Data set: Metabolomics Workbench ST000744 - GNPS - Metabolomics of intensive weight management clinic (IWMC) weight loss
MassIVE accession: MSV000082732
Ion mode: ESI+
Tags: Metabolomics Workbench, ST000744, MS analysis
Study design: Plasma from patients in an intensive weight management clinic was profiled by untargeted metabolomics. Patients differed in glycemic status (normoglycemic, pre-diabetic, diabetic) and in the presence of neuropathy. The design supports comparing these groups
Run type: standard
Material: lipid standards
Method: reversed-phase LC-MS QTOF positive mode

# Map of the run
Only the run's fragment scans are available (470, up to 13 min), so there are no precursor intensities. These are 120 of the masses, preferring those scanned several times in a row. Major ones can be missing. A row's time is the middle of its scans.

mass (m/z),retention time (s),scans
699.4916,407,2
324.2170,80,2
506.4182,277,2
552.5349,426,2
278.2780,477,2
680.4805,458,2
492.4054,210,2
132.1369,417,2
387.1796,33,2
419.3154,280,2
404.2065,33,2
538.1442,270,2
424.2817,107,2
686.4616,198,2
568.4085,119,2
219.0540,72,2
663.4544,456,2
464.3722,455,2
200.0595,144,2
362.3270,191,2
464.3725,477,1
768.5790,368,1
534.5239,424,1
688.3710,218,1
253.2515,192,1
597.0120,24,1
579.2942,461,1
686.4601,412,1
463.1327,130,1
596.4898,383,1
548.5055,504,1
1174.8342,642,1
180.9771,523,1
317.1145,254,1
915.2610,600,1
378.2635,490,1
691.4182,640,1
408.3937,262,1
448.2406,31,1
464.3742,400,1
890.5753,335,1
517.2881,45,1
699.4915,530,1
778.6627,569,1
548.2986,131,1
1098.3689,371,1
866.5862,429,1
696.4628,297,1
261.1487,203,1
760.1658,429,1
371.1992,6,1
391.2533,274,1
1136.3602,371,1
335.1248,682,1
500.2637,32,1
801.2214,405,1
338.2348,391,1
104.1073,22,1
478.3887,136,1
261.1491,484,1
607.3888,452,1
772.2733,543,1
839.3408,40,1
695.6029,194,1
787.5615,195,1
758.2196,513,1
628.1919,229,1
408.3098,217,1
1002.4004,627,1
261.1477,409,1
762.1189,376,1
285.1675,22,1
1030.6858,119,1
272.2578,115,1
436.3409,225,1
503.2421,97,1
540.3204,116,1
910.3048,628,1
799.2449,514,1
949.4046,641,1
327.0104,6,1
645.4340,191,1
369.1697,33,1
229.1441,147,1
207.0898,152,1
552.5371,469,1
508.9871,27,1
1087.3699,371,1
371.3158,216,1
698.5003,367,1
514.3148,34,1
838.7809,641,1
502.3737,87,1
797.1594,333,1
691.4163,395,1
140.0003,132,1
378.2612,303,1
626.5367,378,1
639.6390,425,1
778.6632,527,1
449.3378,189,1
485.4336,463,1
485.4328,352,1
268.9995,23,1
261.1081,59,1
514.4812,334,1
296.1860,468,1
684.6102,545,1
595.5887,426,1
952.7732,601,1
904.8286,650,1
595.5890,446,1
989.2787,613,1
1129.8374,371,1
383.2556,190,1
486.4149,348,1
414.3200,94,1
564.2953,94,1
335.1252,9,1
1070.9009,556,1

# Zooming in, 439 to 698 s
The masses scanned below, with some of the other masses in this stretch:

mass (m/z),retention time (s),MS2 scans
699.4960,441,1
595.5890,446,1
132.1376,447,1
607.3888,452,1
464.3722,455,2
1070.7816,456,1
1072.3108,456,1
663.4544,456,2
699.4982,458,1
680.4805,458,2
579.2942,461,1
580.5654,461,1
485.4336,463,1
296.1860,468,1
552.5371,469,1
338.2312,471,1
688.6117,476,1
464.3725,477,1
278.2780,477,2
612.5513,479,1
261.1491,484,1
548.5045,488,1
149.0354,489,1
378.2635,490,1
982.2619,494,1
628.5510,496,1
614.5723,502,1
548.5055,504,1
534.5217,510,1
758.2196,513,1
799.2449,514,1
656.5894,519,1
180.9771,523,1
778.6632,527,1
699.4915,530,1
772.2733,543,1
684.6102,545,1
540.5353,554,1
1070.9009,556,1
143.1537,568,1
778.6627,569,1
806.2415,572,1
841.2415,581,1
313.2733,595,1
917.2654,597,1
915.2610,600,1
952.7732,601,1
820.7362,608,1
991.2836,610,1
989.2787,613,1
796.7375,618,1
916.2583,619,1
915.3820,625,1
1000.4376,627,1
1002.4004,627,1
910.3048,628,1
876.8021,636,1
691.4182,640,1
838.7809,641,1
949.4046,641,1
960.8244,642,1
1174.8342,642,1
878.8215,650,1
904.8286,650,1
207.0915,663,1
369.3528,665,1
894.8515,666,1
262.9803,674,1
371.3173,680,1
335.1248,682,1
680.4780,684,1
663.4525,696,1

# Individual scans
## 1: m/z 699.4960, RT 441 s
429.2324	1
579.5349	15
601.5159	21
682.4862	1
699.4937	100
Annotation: C37H73NaO8P+; most likely C37H73O8P as [M+Na]+. No structure assigned. Class: Glycerophospholipids.
Peak assignments: 579.5349 C35H72NaO4+; 601.5159 C37H70NaO4+; 699.4937 precursor

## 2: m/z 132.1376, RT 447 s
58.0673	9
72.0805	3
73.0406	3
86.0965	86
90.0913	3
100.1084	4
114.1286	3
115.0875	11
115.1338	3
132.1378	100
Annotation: C7H18NO+; most likely C7H17NO as [M+H]+. No structure assigned. Class: Organonitrogen compounds.
Peak assignments: 86.0965 C5H12N+; 132.1378 precursor

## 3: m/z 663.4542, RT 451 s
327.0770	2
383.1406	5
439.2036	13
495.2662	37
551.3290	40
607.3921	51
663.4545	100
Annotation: [M+H]+, C42H63O4P, CC(C)(C)c1ccc(OP(=O)(Oc2ccc(C(C)(C)C)cc2C(C)(C)C)Oc2ccc(C(C)(C)C)cc2C(C)(C)C)c(C(C)(C)C)c1, Tris(2,4-di-tert-butylphenyl)phosphate [level 2]. Class: Organic acids and derivatives / Organic phosphoric acids and derivatives.
Peak assignments: 383.1406 C22H24O4P+; 439.2036 C26H32O4P+; 495.2662 C30H40O4P+; 551.3290 C34H48O4P+; 607.3921 C38H56O4P+; 663.4545 precursor

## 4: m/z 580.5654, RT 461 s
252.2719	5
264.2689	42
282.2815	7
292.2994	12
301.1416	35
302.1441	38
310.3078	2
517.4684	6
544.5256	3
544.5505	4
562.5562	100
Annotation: Level 3: Cer 18:1;O2/19:0 | C37H73NO3 | [M+H]+.
Peak assignments: 264.2689 C18H34N+; 292.2994 C20H38N+; 562.5562 C37H72NO2+

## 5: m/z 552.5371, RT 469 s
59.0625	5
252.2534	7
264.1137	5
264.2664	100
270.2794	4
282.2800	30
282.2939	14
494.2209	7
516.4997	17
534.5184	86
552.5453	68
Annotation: Cer 18:1;O2/17:0, C35H69NO3, [M+H]+; ceramide by its class-specific fragments.
Peak assignments: 264.2664 C18H34N+; 270.2794 C17H36NO+; 282.2800 C18H36NO+; 534.5184 C35H68NO2+

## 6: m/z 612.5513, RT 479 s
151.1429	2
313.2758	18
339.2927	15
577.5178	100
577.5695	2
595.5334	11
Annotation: C37H74NO5+; most likely C37H70O5 as [M+NH4]+. No structure assigned. Class: Glycerolipids.
Peak assignments: 577.5178 C37H69O4+; 595.5334 C37H71O5+

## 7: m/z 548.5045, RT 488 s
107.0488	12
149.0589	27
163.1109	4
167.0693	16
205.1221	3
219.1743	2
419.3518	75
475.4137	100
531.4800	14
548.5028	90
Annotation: The ion is C35H66NO3+. Class: Fatty Acyls.
Peak assignments: 107.0488 C7H7O+; 149.0589 C9H9O2+; 163.1109 C11H15O+; 167.0693 C9H11O3+; 419.3518 C27H47O3+; 475.4137 C31H55O3+; 531.4800 C35H63O3+; 548.5028 precursor

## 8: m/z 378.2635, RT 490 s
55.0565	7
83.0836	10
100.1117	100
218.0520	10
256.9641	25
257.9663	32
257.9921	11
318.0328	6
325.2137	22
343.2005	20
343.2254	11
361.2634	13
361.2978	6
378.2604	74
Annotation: Best ion formula, uncertain: C22H36NO4+.
Peak assignments: 100.1117 C6H14N+; 325.2137 C22H29O2+; 343.2254 C22H31O3+; 378.2604 precursor

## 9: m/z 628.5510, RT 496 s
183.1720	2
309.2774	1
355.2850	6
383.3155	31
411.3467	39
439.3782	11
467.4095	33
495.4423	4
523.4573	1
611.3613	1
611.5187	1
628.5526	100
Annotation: [M+NH4]+ of TG 34:0, C37H70O6 (rule-based lipid annotation).
Peak assignments: 355.2850 C21H39O4+; 383.3155 C23H43O4+; 411.3467 C25H47O4+; 439.3782 C27H51O4+; 467.4095 C29H55O4+; 628.5526 precursor

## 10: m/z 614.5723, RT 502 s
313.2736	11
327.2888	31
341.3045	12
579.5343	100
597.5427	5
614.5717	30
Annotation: Fragments are those of a diacylglycerol. Mass fits DG 34:0, C37H72O5, as [M+NH4]+.
Peak assignments: 313.2736 C19H37O3+; 327.2888 C20H39O3+; 341.3045 C21H41O3+; 579.5343 C37H71O4+; 597.5427 C37H73O5+; 614.5717 precursor

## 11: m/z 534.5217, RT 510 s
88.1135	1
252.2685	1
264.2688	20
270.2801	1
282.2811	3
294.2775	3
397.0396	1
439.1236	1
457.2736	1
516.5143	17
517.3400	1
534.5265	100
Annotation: ceramide; Cer 18:1;O2/17:0; C35H69NO3; [M+H-H2O]+. Double-bond positions are not determined.
Peak assignments: 252.2685 C17H34N+; 264.2688 C18H34N+; 282.2811 C18H36NO+; 294.2775 C19H36NO+; 516.5143 C35H66NO+; 534.5265 precursor

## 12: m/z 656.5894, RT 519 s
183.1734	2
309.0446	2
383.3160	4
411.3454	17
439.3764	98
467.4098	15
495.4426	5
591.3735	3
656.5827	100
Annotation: Best ion formula, uncertain: C39H78NO6+.
Peak assignments: 411.3454 C25H47O4+; 439.3764 C27H51O4+; 467.4098 C29H55O4+; 495.4426 C31H59O4+; 656.5827 precursor

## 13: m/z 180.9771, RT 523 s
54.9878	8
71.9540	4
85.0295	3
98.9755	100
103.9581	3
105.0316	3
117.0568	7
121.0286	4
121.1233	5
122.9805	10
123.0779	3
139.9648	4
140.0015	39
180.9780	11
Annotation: Reads as inorganic or metal-containing ion.

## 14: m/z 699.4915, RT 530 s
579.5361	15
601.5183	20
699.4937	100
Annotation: C37H73NaO8P+; most likely C37H73O8P as [M+Na]+. No structure assigned. Class: Glycerophospholipids.
Peak assignments: 579.5361 C35H72NaO4+; 601.5183 C37H70NaO4+; 699.4937 precursor

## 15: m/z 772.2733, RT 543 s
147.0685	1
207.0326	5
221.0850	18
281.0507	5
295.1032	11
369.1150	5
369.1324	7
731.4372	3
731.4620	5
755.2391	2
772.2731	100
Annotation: Reads as siloxane background ion.

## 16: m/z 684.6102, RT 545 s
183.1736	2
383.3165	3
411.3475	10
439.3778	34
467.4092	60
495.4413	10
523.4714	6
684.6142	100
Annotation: Lipid: TG 38:0 (C41H78O6, [M+NH4]+).
Peak assignments: 383.3165 C23H43O4+; 411.3475 C25H47O4+; 439.3778 C27H51O4+; 467.4092 C29H55O4+; 495.4413 C31H59O4+; 523.4714 C33H63O4+; 684.6142 precursor

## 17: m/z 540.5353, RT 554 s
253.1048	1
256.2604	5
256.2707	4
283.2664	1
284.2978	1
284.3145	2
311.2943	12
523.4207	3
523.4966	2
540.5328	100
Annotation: Best ion formula, uncertain: C34H70NO3+.

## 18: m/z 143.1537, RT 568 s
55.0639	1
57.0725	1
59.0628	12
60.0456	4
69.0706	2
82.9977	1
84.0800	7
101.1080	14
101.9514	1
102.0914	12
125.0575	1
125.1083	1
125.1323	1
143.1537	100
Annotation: C8H19N2+; most likely C8H18N2 as [M+H]+. No structure assigned.

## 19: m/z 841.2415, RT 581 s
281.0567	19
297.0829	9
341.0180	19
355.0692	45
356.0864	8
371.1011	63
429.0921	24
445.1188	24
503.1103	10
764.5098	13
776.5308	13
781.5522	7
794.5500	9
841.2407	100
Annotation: Reads as siloxane background ion.

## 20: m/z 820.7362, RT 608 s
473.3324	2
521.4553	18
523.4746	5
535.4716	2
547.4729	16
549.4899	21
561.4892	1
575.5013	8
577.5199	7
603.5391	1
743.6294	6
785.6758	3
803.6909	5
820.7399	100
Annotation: The ion is C51H98NO6+. Class: Glycerolipids.
Peak assignments: 521.4553 C33H61O4+; 523.4746 C33H63O4+; 535.4716 C34H63O4+; 547.4729 C35H63O4+; 549.4899 C35H65O4+; 561.4892 C36H65O4+; 575.5013 C37H67O4+; 577.5199 C37H69O4+; 820.7399 precursor

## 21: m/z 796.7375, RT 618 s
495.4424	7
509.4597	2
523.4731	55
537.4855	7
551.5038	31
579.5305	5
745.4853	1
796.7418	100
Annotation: [M+NH4]+ of TG 46:0, C49H94O6 (rule-based lipid annotation).
Peak assignments: 495.4424 C31H59O4+; 509.4597 C32H61O4+; 523.4731 C33H63O4+; 537.4855 C34H65O4+; 551.5038 C35H67O4+; 579.5305 C37H71O4+; 796.7418 precursor

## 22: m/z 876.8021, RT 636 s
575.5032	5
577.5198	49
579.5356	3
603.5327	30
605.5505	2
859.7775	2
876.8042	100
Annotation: Level 3: TG 52:2 | C55H102O6 | [M+NH4]+. Only the total of carbons and double bonds is known.
Peak assignments: 575.5032 C37H67O4+; 577.5198 C37H69O4+; 579.5356 C37H71O4+; 603.5327 C39H71O4+; 876.8042 precursor

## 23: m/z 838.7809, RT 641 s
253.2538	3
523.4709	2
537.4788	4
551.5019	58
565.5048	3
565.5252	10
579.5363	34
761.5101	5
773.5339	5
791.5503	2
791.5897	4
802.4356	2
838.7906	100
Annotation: C52H104NO6+; most likely C52H100O6 as [M+NH4]+. No structure assigned. Class: Glycerolipids.
Peak assignments: 253.2538 C17H33O+; 523.4709 C33H63O4+; 551.5019 C35H67O4+; 579.5363 C37H71O4+; 838.7906 precursor

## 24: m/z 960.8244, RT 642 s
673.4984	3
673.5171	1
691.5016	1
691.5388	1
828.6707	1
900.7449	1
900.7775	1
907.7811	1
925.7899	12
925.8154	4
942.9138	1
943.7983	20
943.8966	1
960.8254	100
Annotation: Neutral losses: NH3 to 943.7983, H2O + NH3 to 925.7899.

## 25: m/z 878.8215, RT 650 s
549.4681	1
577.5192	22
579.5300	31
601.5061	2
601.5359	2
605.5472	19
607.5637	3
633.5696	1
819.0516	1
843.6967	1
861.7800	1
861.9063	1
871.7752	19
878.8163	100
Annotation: triacylglycerol; TG 52:1; C55H104O6; [M+NH4]+.
Peak assignments: 577.5192 C37H69O4+; 579.5300 C37H71O4+; 601.5359 C36H73O6+; 605.5472 C39H73O4+; 607.5637 C39H75O4+; 878.8163 precursor

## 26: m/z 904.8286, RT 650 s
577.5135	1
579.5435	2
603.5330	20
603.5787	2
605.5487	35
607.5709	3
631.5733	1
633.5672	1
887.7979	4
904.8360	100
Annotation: triacylglycerol; TG 54:2; C57H106O6; [M+NH4]+.
Peak assignments: 603.5330 C39H71O4+; 605.5487 C39H73O4+; 887.7979 C57H107O6+; 904.8360 precursor

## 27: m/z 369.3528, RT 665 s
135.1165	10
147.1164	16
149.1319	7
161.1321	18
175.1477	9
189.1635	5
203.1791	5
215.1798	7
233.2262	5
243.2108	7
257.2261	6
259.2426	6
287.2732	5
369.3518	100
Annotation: The ion is C27H45+. Class: Steroids and steroid derivatives.
Peak assignments: 135.1165 C10H15+; 147.1164 C11H15+; 149.1319 C11H17+; 161.1321 C12H17+; 175.1477 C13H19+; 189.1635 C14H21+; 203.1791 C15H23+; 215.1798 C16H23+; 233.2262 C17H29+; 243.2108 C18H27+; 257.2261 C19H29+; 259.2426 C19H31+; 287.2732 C21H35+; 369.3518 precursor

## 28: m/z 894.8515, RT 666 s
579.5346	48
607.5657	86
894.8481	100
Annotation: C56H112NO6+; most likely C56H108O6 as [M+NH4]+. No structure assigned. Class: Glycerolipids.
Peak assignments: 579.5346 C37H71O4+; 607.5657 C39H75O4+; 894.8481 precursor

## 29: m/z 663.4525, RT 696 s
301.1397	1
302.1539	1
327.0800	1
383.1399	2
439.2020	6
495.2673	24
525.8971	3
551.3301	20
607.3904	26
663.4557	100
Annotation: C42H63O4P, seen as [M+H]+. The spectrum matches Tris(2,4-di-tert-butylphenyl)phosphate, O(c1ccc(C(C)(C)C)cc1C(C)(C)C)P(=O)(Oc1ccc(C(C)(C)C)cc1C(C)(C)C)Oc1ccc(C(C)(C)C)cc1C(C)(C)C (MSI level 2). Class: Organic acids and derivatives > Organic phosphoric acids and derivatives.
Peak assignments: 383.1399 C22H24O4P+; 439.2020 C26H32O4P+; 495.2673 C30H40O4P+; 551.3301 C34H48O4P+; 607.3904 C38H56O4P+; 663.4557 precursor

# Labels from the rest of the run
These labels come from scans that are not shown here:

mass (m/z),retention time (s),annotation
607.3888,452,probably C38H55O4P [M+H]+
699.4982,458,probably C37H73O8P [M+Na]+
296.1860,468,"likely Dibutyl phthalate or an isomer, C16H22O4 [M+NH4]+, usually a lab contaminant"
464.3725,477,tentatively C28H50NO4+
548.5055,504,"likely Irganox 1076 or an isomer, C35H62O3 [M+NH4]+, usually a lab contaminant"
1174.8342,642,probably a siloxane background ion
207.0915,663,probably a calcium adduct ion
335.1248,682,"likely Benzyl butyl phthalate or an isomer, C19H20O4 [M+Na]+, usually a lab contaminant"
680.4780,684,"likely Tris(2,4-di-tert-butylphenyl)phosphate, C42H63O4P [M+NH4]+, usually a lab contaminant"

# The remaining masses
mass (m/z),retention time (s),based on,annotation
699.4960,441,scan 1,probably C37H73O8P [M+Na]+
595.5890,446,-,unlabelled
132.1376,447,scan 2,probably C7H17NO [M+H]+
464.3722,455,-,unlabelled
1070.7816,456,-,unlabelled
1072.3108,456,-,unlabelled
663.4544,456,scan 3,"putatively Tris(2,4-di-tert-butylphenyl)phosphate, C42H63O4P [M+H]+, usually a lab contaminant"
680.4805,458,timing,"probably [M+NH4]+ of the molecule that gives 663.4544 (putatively Tris(2,4-di-tert-butylphenyl)phosphate), usually a lab contaminant"
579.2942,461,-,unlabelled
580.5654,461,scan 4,"Cer 18:1;O2/19:0, C37H73NO3 [M+H]+"
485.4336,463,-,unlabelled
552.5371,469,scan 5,"Cer 18:1;O2/17:0, C35H69NO3 [M+H]+"
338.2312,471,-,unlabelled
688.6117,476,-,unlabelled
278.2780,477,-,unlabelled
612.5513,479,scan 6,probably C37H70O5 [M+NH4]+
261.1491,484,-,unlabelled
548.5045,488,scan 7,C35H66NO3+
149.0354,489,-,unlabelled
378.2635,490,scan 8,tentatively C22H36NO4+
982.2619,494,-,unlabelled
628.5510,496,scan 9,"TG 34:0, C37H70O6 [M+NH4]+"
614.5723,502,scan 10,"DG 34:0, C37H72O5 [M+NH4]+"
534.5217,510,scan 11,"Cer 18:1;O2/17:0, C35H69NO3 [M+H-H2O]+"
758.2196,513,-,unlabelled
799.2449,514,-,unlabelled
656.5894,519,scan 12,tentatively C39H78NO6+
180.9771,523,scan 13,probably an inorganic or metal-containing ion
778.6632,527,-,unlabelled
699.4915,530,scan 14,probably C37H73O8P [M+Na]+
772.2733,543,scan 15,probably a siloxane background ion
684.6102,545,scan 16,"TG 38:0, C41H78O6 [M+NH4]+"
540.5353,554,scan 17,tentatively C34H70NO3+
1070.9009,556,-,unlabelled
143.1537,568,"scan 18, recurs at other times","probably C8H18N2 [M+H]+ (perhaps background, or a peak's tail)"
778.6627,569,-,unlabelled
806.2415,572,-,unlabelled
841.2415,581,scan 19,probably a siloxane background ion
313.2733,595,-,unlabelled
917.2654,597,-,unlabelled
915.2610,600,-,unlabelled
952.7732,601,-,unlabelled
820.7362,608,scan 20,C51H98NO6+
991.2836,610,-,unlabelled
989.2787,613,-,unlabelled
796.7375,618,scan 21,"TG 46:0, C49H94O6 [M+NH4]+"
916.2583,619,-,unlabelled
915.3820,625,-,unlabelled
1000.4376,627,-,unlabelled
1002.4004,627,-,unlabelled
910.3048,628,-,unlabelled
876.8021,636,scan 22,"TG 52:2, C55H102O6 [M+NH4]+"
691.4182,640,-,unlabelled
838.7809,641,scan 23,probably C52H100O6 [M+NH4]+
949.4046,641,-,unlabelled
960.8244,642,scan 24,unlabelled
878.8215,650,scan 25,"TG 52:1, C55H104O6 [M+NH4]+"
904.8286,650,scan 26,"TG 54:2, C57H106O6 [M+NH4]+"
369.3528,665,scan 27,C27H45+
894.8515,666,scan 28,probably C56H108O6 [M+NH4]+
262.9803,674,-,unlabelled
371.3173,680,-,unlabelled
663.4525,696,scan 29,"putatively Tris(2,4-di-tert-butylphenyl)phosphate, C42H63O4P [M+H]+, usually a lab contaminant"

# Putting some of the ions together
- At 456 s, 2 masses probably come from one molecule, putatively Tris(2,4-di-tert-butylphenyl)phosphate (C42H63O4P), usually a lab contaminant: 663.4544 [M+H]+ and 680.4805 [M+NH4]+.